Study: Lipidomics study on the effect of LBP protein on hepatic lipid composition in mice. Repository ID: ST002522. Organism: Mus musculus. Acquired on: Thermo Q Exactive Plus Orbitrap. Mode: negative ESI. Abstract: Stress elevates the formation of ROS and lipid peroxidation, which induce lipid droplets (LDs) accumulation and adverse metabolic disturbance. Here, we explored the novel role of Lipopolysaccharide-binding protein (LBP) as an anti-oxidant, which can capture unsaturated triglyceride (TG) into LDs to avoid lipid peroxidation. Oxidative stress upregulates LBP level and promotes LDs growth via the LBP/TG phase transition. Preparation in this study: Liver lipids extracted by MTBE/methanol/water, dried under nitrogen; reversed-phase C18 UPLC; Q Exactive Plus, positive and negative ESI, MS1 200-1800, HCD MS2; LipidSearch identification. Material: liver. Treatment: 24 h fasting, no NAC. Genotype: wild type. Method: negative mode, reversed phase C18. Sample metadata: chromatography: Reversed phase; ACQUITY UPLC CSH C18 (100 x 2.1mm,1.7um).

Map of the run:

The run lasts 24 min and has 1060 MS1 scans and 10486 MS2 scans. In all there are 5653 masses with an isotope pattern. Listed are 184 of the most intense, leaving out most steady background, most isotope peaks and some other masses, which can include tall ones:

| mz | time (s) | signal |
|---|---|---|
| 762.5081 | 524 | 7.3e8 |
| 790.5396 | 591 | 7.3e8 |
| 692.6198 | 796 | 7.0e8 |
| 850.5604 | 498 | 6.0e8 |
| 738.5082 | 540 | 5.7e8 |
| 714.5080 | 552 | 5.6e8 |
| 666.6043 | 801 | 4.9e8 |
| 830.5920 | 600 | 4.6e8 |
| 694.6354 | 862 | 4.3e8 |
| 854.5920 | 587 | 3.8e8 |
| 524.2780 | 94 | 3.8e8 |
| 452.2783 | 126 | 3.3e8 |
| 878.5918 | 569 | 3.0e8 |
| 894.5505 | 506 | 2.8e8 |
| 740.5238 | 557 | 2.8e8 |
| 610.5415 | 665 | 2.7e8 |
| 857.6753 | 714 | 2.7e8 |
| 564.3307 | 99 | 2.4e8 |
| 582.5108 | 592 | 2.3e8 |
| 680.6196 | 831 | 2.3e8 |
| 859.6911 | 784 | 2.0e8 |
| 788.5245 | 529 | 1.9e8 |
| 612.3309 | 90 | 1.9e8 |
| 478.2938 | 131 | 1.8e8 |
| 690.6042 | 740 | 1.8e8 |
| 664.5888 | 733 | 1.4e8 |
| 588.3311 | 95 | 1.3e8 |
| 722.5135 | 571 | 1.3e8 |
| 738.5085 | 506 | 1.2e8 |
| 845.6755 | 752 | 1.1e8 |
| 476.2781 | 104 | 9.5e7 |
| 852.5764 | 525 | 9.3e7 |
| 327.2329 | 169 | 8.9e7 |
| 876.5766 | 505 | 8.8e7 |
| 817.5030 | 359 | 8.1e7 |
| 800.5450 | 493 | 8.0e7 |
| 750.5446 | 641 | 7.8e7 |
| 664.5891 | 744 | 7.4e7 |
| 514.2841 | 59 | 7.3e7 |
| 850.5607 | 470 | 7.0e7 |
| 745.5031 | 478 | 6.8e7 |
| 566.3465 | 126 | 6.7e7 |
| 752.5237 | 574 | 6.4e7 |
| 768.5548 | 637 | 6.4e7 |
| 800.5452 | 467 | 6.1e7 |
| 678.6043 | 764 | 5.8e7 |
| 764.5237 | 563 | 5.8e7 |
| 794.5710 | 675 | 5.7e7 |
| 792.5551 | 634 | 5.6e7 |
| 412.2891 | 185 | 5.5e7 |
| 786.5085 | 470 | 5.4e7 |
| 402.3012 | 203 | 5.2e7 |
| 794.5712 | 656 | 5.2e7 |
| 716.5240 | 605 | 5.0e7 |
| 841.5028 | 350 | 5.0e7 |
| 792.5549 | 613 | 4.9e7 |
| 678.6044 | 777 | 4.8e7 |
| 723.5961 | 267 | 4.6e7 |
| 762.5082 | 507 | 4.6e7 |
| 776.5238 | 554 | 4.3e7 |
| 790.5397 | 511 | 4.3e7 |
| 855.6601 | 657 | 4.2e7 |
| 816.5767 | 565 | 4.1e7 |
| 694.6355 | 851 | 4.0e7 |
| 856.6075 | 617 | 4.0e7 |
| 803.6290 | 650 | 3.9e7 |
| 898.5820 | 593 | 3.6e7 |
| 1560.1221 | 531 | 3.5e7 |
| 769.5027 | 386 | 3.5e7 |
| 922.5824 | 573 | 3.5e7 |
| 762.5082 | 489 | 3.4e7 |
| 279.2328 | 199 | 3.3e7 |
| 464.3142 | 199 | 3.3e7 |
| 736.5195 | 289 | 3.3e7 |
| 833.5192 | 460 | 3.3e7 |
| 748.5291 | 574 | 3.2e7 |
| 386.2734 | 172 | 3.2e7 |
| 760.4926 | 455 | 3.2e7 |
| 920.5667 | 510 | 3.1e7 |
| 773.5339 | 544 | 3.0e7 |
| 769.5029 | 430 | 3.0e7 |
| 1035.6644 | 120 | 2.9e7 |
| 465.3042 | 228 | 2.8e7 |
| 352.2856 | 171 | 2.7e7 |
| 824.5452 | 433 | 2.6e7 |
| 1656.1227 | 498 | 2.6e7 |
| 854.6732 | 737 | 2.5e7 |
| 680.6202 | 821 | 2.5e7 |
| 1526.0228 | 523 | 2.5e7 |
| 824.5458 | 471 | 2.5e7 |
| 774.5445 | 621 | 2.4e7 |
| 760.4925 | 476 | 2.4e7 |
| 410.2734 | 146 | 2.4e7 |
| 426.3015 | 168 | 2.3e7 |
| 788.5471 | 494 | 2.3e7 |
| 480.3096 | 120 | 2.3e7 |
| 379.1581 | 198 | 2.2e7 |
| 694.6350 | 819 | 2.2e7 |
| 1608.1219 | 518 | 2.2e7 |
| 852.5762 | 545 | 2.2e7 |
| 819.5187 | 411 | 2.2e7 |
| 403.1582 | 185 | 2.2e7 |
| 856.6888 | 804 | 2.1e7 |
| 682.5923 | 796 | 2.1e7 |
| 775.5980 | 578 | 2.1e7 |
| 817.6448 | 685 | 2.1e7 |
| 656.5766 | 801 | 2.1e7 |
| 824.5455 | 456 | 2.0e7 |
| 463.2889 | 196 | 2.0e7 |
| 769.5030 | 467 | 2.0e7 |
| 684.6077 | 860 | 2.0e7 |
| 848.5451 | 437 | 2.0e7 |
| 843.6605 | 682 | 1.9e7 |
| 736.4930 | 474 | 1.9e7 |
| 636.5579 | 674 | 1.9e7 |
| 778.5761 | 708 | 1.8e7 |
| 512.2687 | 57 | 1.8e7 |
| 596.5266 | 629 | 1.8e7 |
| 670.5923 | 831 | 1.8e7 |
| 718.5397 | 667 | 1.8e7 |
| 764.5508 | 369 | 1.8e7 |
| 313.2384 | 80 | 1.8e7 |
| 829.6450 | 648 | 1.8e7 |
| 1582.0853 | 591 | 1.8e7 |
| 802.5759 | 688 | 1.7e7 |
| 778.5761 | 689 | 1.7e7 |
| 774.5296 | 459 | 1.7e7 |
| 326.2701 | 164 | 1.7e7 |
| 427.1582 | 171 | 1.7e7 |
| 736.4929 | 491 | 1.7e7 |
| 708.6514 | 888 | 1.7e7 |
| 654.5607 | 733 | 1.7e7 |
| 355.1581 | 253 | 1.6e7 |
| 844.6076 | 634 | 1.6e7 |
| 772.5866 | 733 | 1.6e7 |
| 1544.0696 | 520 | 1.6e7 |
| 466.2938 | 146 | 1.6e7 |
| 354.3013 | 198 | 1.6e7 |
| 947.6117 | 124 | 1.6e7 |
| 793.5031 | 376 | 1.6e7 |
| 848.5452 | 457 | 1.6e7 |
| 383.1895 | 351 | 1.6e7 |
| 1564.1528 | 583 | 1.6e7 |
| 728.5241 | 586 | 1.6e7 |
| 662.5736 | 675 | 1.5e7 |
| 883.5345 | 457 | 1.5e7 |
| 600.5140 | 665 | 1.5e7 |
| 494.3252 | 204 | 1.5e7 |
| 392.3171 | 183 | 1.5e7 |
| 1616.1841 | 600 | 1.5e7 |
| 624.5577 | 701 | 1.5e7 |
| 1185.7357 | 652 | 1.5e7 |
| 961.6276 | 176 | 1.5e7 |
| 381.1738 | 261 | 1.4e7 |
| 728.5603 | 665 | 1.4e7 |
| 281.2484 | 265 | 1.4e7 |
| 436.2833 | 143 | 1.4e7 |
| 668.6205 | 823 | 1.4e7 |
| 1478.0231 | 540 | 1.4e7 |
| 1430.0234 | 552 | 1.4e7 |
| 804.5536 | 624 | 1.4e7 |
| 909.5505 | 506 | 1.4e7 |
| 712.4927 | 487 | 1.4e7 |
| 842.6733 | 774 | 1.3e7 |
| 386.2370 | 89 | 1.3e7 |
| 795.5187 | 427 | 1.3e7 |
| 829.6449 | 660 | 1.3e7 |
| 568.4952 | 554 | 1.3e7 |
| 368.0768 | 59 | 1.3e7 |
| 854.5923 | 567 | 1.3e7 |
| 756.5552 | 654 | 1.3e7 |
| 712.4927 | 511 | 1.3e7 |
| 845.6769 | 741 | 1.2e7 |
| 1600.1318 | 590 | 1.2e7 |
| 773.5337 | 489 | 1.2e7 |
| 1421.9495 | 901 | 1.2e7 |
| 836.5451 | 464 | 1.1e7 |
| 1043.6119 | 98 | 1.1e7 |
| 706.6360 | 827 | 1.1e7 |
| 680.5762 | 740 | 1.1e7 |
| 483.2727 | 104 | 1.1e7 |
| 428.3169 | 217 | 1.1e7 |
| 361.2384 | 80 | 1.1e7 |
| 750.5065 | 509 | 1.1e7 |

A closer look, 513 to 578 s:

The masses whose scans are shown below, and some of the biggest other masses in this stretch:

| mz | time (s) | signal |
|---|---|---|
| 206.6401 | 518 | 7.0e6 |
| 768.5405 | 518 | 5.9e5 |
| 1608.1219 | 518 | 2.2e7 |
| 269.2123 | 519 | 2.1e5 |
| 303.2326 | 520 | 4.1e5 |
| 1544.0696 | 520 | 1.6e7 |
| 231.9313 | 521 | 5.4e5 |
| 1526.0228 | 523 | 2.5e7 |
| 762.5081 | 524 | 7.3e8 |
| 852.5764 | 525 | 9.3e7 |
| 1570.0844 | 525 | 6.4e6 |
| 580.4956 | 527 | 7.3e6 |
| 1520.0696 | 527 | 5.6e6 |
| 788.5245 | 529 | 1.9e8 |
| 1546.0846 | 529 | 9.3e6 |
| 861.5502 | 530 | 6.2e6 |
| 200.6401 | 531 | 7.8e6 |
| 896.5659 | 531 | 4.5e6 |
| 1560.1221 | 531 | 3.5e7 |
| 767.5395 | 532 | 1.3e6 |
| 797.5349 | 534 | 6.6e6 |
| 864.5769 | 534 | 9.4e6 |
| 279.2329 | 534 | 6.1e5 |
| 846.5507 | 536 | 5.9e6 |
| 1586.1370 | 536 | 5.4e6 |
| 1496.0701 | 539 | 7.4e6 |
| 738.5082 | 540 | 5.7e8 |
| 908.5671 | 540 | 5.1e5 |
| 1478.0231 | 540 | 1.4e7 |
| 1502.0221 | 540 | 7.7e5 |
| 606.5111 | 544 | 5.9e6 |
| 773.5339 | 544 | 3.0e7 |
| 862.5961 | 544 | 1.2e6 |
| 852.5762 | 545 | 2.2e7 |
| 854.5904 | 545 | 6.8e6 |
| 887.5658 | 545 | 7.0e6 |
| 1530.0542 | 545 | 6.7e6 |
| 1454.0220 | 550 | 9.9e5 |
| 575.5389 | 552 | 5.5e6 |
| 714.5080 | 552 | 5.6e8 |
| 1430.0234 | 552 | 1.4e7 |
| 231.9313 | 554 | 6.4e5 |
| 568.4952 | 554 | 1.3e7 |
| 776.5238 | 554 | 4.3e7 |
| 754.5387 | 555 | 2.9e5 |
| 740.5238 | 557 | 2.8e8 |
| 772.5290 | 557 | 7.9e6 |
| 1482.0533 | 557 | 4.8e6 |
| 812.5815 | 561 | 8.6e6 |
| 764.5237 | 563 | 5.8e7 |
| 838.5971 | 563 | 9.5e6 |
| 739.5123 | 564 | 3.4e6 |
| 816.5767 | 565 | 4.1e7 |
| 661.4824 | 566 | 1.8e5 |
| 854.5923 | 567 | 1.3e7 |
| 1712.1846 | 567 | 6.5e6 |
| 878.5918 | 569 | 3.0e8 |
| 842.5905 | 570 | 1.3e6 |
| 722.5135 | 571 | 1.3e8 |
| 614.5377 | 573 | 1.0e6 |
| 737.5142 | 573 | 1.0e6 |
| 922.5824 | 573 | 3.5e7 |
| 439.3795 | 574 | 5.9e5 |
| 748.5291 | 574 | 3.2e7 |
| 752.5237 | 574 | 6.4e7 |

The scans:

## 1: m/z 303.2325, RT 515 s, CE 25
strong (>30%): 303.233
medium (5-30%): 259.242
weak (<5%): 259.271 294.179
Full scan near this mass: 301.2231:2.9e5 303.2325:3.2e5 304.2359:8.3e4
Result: Tentative composition C20H31O2-. Possibly formed in the source. Estimated probability 0.64.
Peak formulas, by exact mass:
  303.233 = C20H31O2- precursor
  259.242 = C19H31- (loss of CO2)

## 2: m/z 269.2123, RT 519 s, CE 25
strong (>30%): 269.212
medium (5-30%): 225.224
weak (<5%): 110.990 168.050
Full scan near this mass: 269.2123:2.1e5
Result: Tentative composition C16H29O3-.

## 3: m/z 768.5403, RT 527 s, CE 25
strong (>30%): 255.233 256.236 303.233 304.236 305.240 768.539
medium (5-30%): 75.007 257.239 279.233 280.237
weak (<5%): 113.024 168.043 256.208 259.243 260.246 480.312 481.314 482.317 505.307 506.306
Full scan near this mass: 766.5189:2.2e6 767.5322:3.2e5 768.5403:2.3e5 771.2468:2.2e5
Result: Tentative composition C39H79NO11P-. Another ion of the same compound would help confirm this. Estimated probability 0.58.
Peak formulas, by exact mass:
  768.539 = C39H79NO11P- precursor
  303.233 = C20H31O2-
  279.233 = C18H31O2-
  259.243 = C19H31-
  256.208 = C18H26N-
  255.233 = C16H31O2-
  168.043 = C4H11NO4P-
  113.024 = C5H5O3-

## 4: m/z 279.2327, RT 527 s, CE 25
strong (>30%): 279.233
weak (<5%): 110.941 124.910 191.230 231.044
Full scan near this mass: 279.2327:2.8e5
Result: Tentative composition C18H31O2-. This scan alone may not settle the call.

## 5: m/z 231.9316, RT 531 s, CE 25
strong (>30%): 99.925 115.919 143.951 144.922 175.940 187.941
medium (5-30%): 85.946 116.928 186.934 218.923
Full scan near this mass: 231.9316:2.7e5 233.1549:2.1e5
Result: Reads as inorganic or metal-containing ion. Estimated probability 0.80.

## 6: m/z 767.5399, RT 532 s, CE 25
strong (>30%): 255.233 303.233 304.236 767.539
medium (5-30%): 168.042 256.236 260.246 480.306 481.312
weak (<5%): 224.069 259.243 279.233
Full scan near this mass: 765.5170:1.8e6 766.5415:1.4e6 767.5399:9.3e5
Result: Tentatively CCC=CCC=CCC=CCC=CCCCCCCC(=O)OCC(COP(=O)(O)OCCN(C)C)OC(=O)CCCCCCCCCCCCCCC or a related isomer (C43H78NO8P, [M-H]-). What was isolated is the M+1 isotope of that ion. Estimated probability 0.51.

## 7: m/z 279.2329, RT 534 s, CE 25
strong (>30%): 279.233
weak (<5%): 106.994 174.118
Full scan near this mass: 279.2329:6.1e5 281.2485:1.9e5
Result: Tentative composition C18H31O2-. This scan alone may not settle the call.

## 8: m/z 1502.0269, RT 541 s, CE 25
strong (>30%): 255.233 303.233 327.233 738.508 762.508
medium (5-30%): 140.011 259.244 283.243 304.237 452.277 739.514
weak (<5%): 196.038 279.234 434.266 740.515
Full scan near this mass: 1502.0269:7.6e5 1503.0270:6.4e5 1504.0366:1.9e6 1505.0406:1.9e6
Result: Tentative composition C84H147N2O16P2-. Another ion of the same compound would help confirm this. Estimated probability 0.76.
Peak formulas, by exact mass:
  452.277 = C21H43NO7P-
  303.233 = C20H31O2-
  259.244 = C19H31-
  255.233 = C16H31O2-
  196.038 = C5H11NO5P-
  140.011 = C2H7NO4P-

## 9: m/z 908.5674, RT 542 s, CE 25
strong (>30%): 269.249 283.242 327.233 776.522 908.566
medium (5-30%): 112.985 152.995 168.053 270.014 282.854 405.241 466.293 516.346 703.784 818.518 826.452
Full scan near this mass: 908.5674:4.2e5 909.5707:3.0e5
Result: Tentative composition C49H83NO12P-. Estimated probability 0.80. Class: Glycerophospholipids.
Peak formulas, by exact mass:
  908.566 = C49H83NO12P- precursor
  776.522 = C44H75NO8P-
  516.346 = C27H51NO6P-
  466.293 = C22H45NO7P-
  405.241 = C20H38O6P-
  327.233 = C22H31O2-
  283.242 = C21H31-
  269.249 = C17H33O2-
  152.995 = C3H6O5P-

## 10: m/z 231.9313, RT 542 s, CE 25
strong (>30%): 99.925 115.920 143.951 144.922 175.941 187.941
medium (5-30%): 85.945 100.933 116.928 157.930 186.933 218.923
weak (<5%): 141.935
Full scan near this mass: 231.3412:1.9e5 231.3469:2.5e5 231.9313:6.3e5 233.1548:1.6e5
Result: Reads as inorganic or metal-containing ion. Estimated probability 0.80.

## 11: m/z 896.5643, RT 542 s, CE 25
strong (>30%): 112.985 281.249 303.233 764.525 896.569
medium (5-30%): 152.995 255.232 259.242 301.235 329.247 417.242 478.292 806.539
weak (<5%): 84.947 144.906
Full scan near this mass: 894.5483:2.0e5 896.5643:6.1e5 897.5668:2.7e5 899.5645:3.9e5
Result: Tentative composition C48H83NO12P-. Another ion of the same compound would help confirm this. Estimated probability 0.68.
Peak formulas, by exact mass:
  896.569 = C48H83NO12P- precursor
  478.292 = C23H45NO7P-
  303.233 = C20H31O2-
  281.249 = C18H33O2-
  259.242 = C19H31-
  255.232 = C16H31O2-
  152.995 = C3H6O5P-

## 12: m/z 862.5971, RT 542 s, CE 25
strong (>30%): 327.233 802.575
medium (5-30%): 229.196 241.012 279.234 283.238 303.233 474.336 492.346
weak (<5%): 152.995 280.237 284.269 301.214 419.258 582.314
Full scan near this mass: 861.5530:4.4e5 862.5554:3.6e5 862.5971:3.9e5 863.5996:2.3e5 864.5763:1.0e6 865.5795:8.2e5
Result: Likely the lipid PC O-40:7 (C48H84NO7P, [M+HCOO]-). Estimated probability 0.86.
Peak formulas, by exact mass:
  802.575 = C47H81NO7P- (loss of C2H4O2)
  492.346 = C25H51NO6P-
  327.233 = C22H31O2-
  303.233 = C20H31O2-
  279.234 = C18H31O2-
  241.012 = C6H10O8P-
  229.196 = C17H25-
  152.995 = C3H6O5P-

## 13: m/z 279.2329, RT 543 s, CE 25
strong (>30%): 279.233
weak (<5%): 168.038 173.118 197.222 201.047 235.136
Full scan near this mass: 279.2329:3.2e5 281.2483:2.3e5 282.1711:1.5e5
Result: Ion formula C18H31O2-; adduct and structure open. Possibly formed in the source.

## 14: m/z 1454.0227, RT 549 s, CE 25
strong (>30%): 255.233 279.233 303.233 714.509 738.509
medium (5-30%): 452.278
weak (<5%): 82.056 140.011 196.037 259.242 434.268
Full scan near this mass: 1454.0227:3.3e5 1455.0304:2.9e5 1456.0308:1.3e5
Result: Tentative composition C80H147N2O16P2-. Estimated probability 0.89. Class: Glycerophospholipids. Another ion of the same compound would help confirm this.
Peak formulas, by exact mass:
  452.278 = C21H43NO7P-
  303.233 = C20H31O2-
  279.233 = C18H31O2-
  259.242 = C19H31-
  255.233 = C16H31O2-
  140.011 = C2H7NO4P-

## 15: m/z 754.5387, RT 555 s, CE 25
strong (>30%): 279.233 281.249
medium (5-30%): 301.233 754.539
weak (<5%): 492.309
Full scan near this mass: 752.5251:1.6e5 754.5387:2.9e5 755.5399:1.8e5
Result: Likely formula C42H78NO8P ([M-H]-, ion C42H77NO8P-). Estimated probability 0.81. Class: Glycerophospholipids.
Possible structures for C42H78NO8P [M-H]- (probability):
  15% PE-NMe(18:2(9Z,12Z)/18:1(9Z)), CCCCCC=CCC=CCCCCCCCC(=O)OCC(COP(=O)(O)OCCNC)OC(=O)CCCCCCCC=CCCCCCCCC
  10% PE-NMe(18:2(9Z,12Z)/18:1(11Z)), CCCCCC=CCC=CCCCCCCCC(=O)OCC(COP(=O)(O)OCCNC)OC(=O)CCCCCCCCCC=CCCCCCC
  8% PE-NMe(18:1(11Z)/18:2(9Z,12Z)), CCCCCC=CCC=CCCCCCCCC(=O)OC(COC(=O)CCCCCCCCCC=CCCCCCC)COP(=O)(O)OCCNC
  8% CCCCCC=CCC=CCCCCCCCC(=O)OC(COC=CCCCCCCCCC(C)C)COP(=O)(O)OCCNC(=O)CCCCC
  7% PE-NMe(18:1(9Z)/18:2(9Z,12Z)), CCCCCC=CCC=CCCCCCCCC(=O)OC(COC(=O)CCCCCCCC=CCCCCCCCC)COP(=O)(O)OCCNC
  52% none of these
Peak formulas, by exact mass:
  754.539 = C42H77NO8P- precursor
  492.309 = C24H47NO7P-
  281.249 = C18H33O2-
  279.233 = C18H31O2-

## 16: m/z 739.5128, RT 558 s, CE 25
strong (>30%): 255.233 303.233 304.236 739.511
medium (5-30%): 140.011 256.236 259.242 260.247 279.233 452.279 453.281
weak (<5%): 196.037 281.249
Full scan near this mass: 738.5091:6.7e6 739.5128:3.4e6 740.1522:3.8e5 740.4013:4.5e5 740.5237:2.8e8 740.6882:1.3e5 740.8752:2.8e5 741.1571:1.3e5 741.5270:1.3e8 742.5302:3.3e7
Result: [M-H]- of PE 36:4, C41H74NO8P. What was isolated is the M+1 isotope of that ion. Estimated probability 0.91.

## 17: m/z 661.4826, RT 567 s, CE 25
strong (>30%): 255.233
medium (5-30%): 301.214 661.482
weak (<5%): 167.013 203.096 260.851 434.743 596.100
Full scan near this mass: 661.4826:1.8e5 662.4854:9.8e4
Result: [M-H]- of C36H71O8P; probably CCCCCCCCCCCCCCCC(=O)OCC(COP(=O)(O)OC)OC(=O)CCCCCCCCCCCCCCC or a near isomer. Estimated probability 0.72. Class: Glycerophospholipids.
Peak formulas, by exact mass:
  661.482 = C36H70O8P- precursor
  255.233 = C16H31O2-

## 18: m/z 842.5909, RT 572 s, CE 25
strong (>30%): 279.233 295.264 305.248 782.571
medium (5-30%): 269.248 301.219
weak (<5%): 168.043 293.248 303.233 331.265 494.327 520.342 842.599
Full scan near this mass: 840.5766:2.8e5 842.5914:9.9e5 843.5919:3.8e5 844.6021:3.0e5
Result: phosphatidylcholine; PC 37:3; C45H84NO8P; [M+HCOO]-. Sum composition; the individual chains are not resolved.
Peak formulas, by exact mass:
  842.599 = C46H85NO10P- precursor
  782.571 = C44H81NO8P- (loss of C2H4O2)
  520.342 = C26H51NO7P-
  305.248 = C20H33O2-
  295.264 = C19H35O2-
  279.233 = C18H31O2-
  269.248 = C17H33O2-

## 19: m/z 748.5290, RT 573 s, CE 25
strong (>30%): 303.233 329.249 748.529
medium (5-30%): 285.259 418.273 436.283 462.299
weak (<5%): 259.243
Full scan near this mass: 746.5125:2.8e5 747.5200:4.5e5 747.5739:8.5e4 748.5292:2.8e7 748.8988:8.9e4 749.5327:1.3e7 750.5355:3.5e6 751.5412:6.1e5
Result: Likely formula C43H76NO7P ([M-H]-, ion C43H75NO7P-). Estimated probability 1.00. Class: Glycerophospholipids.
Peak formulas, by exact mass:
  748.529 = C43H75NO7P- precursor
  462.299 = C23H45NO6P-
  436.283 = C21H43NO6P-
  418.273 = C21H41NO5P-
  329.249 = C22H33O2-
  303.233 = C20H31O2-
  285.259 = C21H33-

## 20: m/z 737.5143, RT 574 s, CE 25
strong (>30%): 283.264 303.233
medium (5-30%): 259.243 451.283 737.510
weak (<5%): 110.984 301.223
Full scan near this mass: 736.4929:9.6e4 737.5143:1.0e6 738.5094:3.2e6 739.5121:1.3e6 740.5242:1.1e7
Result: Likely formula C42H75O8P ([M-H]-, ion C42H74O8P-). Estimated probability 0.99.
Possible structures for C42H75O8P [M-H]- (probability):
  12% CCCCCC=CCC=CCC=CCC=CCCCC(=O)OC(COC(=O)CCCCCCCCCCCCCCCCC)COP(=O)(O)OC (in silico)
  7% CCCC=CCC=CCCCCCCCC(=O)OCC(COP(=O)(O)OC)OC(=O)CCCCCCCCCCCC=CCC=CCCCCC
  4% CCC=CCC=CCC=CCCCCCCCC(=O)OC(COC(=O)CCCCCCCCCC=CCCCCCCCC)COP(=O)(O)OC
  77% none of these
Peak formulas, by exact mass:
  737.510 = C42H74O8P- precursor
  451.283 = C22H44O7P-
  303.233 = C20H31O2-
  283.264 = C18H35O2-
  259.243 = C19H31-

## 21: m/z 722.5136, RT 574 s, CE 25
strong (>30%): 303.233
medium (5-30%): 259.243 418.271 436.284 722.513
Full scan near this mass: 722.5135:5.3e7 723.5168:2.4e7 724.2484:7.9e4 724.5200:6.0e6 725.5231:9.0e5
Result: Ion formula C41H73NO7P-; adduct and structure open. Estimated probability 1.00. Class: Glycerophospholipids.
Peak formulas, by exact mass:
  722.513 = C41H73NO7P- precursor
  436.284 = C21H43NO6P-
  303.233 = C20H31O2-
  259.243 = C19H31-

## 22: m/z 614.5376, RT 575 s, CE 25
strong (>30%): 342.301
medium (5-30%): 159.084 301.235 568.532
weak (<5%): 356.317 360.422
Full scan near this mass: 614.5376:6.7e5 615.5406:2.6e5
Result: Ion formula C36H72NO6-; adduct and structure open. Estimated probability 1.00. Class: Sphingolipids.
Peak formulas, by exact mass:
  568.532 = C35H70NO4- (loss of CH2O2)
  356.317 = C21H42NO3-
  342.301 = C20H40NO3-

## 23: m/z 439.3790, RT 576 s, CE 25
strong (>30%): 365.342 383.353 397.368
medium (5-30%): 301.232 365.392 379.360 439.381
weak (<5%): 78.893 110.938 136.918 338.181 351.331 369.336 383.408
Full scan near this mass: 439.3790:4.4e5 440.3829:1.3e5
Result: Ion formula C27H51O4-; adduct and structure open. Estimated probability 1.00. Class: Fatty Acyls.
Peak formulas, by exact mass:
  439.381 = C27H51O4- precursor
  397.368 = C25H49O3- (loss of C2H2O)
  383.353 = C24H47O3- (loss of C3H4O)
  369.336 = C23H45O3- (loss of C4H6O)
  365.342 = C24H45O2- (loss of C3H6O2)

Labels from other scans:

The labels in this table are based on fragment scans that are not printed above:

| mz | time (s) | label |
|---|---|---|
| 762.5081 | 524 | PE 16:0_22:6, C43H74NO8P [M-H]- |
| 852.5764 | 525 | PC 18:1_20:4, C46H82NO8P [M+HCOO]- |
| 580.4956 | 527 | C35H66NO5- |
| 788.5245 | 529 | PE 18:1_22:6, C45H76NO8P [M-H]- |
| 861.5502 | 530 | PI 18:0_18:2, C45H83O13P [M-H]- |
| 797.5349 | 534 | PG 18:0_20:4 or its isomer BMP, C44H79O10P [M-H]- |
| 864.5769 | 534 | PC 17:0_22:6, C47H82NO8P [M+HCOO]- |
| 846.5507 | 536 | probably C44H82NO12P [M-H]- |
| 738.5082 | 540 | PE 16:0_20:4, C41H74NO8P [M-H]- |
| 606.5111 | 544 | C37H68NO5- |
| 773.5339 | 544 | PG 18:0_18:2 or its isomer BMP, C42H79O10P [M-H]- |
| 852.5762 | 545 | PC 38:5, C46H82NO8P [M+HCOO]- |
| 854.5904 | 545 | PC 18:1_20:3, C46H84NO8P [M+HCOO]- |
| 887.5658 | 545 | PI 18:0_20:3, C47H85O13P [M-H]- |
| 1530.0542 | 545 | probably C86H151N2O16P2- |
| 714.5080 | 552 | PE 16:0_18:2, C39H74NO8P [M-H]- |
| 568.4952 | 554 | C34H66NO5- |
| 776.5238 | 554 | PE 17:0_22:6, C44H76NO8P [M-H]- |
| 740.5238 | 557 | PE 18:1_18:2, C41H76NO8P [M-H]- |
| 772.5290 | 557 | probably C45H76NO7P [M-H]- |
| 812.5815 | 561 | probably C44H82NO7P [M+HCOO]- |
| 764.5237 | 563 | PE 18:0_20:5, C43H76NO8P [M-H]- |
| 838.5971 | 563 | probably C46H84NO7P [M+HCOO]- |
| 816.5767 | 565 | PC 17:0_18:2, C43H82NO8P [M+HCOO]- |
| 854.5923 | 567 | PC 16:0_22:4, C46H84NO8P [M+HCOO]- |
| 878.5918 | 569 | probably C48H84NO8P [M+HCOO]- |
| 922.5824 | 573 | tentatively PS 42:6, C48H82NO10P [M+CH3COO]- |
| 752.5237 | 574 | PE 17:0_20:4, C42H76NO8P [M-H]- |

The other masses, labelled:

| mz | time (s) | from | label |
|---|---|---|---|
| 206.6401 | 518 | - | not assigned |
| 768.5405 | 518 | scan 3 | tentatively C39H79NO11P- |
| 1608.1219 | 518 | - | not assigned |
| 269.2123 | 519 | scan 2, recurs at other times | tentatively C16H29O3- (perhaps background, or a peak's tail) |
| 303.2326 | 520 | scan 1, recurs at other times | tentatively C20H31O2- (perhaps background, or a peak's tail) |
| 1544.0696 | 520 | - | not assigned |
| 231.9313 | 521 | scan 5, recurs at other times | probably an inorganic or metal-containing ion (perhaps background, or a peak's tail) |
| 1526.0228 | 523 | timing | probably [2M-H]- of the molecule that gives 762.5081 (PE 16:0_22:6) |
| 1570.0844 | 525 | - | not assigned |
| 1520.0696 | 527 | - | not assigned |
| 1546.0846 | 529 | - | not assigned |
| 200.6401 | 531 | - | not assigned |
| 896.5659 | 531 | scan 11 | tentatively C48H83NO12P- |
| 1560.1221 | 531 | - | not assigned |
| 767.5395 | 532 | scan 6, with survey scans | probably an isotope peak of 766.5405 |
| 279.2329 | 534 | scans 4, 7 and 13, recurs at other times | tentatively C18H31O2- (perhaps background, or a peak's tail) |
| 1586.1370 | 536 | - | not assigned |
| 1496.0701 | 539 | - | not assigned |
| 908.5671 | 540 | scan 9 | tentatively C49H83NO12P- |
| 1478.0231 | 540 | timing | probably [2M-H]- of the molecule that gives 738.5082 (PE 16:0_20:4) |
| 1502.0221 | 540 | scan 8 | tentatively C84H147N2O16P2- |
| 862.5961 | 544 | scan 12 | likely PC O-40:7, C48H84NO7P [M+HCOO]- |
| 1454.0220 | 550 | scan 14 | tentatively C80H147N2O16P2- |
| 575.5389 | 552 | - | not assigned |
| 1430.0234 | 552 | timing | probably [2M-H]- of the molecule that gives 714.5080 (PE 16:0_18:2) |
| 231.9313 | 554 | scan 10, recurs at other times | probably an inorganic or metal-containing ion (perhaps background, or a peak's tail) |
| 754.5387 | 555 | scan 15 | probably C42H78NO8P [M-H]- |
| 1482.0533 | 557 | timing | probably [2M-H]- of the molecule that gives 740.5238 (PE 18:1_18:2) |
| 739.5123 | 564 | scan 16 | perhaps an isotope peak of C41H73NO8P- |
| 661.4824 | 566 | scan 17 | likely CCCCCCCCCCCCCCCC(=O)OCC(COP(=O)(O)OC)OC(=O)CCCCCCCCCCCCCCC or an isomer, C36H71O8P [M-H]- |
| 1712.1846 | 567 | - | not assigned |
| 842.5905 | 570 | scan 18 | PC 37:3, C45H84NO8P [M+HCOO]- |
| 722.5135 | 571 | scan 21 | C41H73NO7P- |
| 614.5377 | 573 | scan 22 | C36H72NO6- |
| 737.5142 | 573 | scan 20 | probably C42H75O8P [M-H]- |
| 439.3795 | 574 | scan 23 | C27H51O4- |
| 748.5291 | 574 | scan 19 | probably C43H76NO7P [M-H]- |

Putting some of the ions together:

- At 524 s, 2 masses probably come from one molecule, PE 16:0_22:6 (C43H74NO8P): 762.5081 [M-H]- and 1526.0228 [2M-H]-.
- At 540 s, 2 masses probably come from one molecule, PE 16:0_20:4 (C41H74NO8P): 738.5082 [M-H]- and 1478.0231 [2M-H]-.
- At 552 s, 2 masses probably come from one molecule, PE 16:0_18:2 (C39H74NO8P): 714.5080 [M-H]- and 1430.0234 [2M-H]-.
- At 557 s, 2 masses probably come from one molecule, PE 18:1_18:2 (C41H76NO8P): 740.5238 [M-H]- and 1482.0533 [2M-H]-.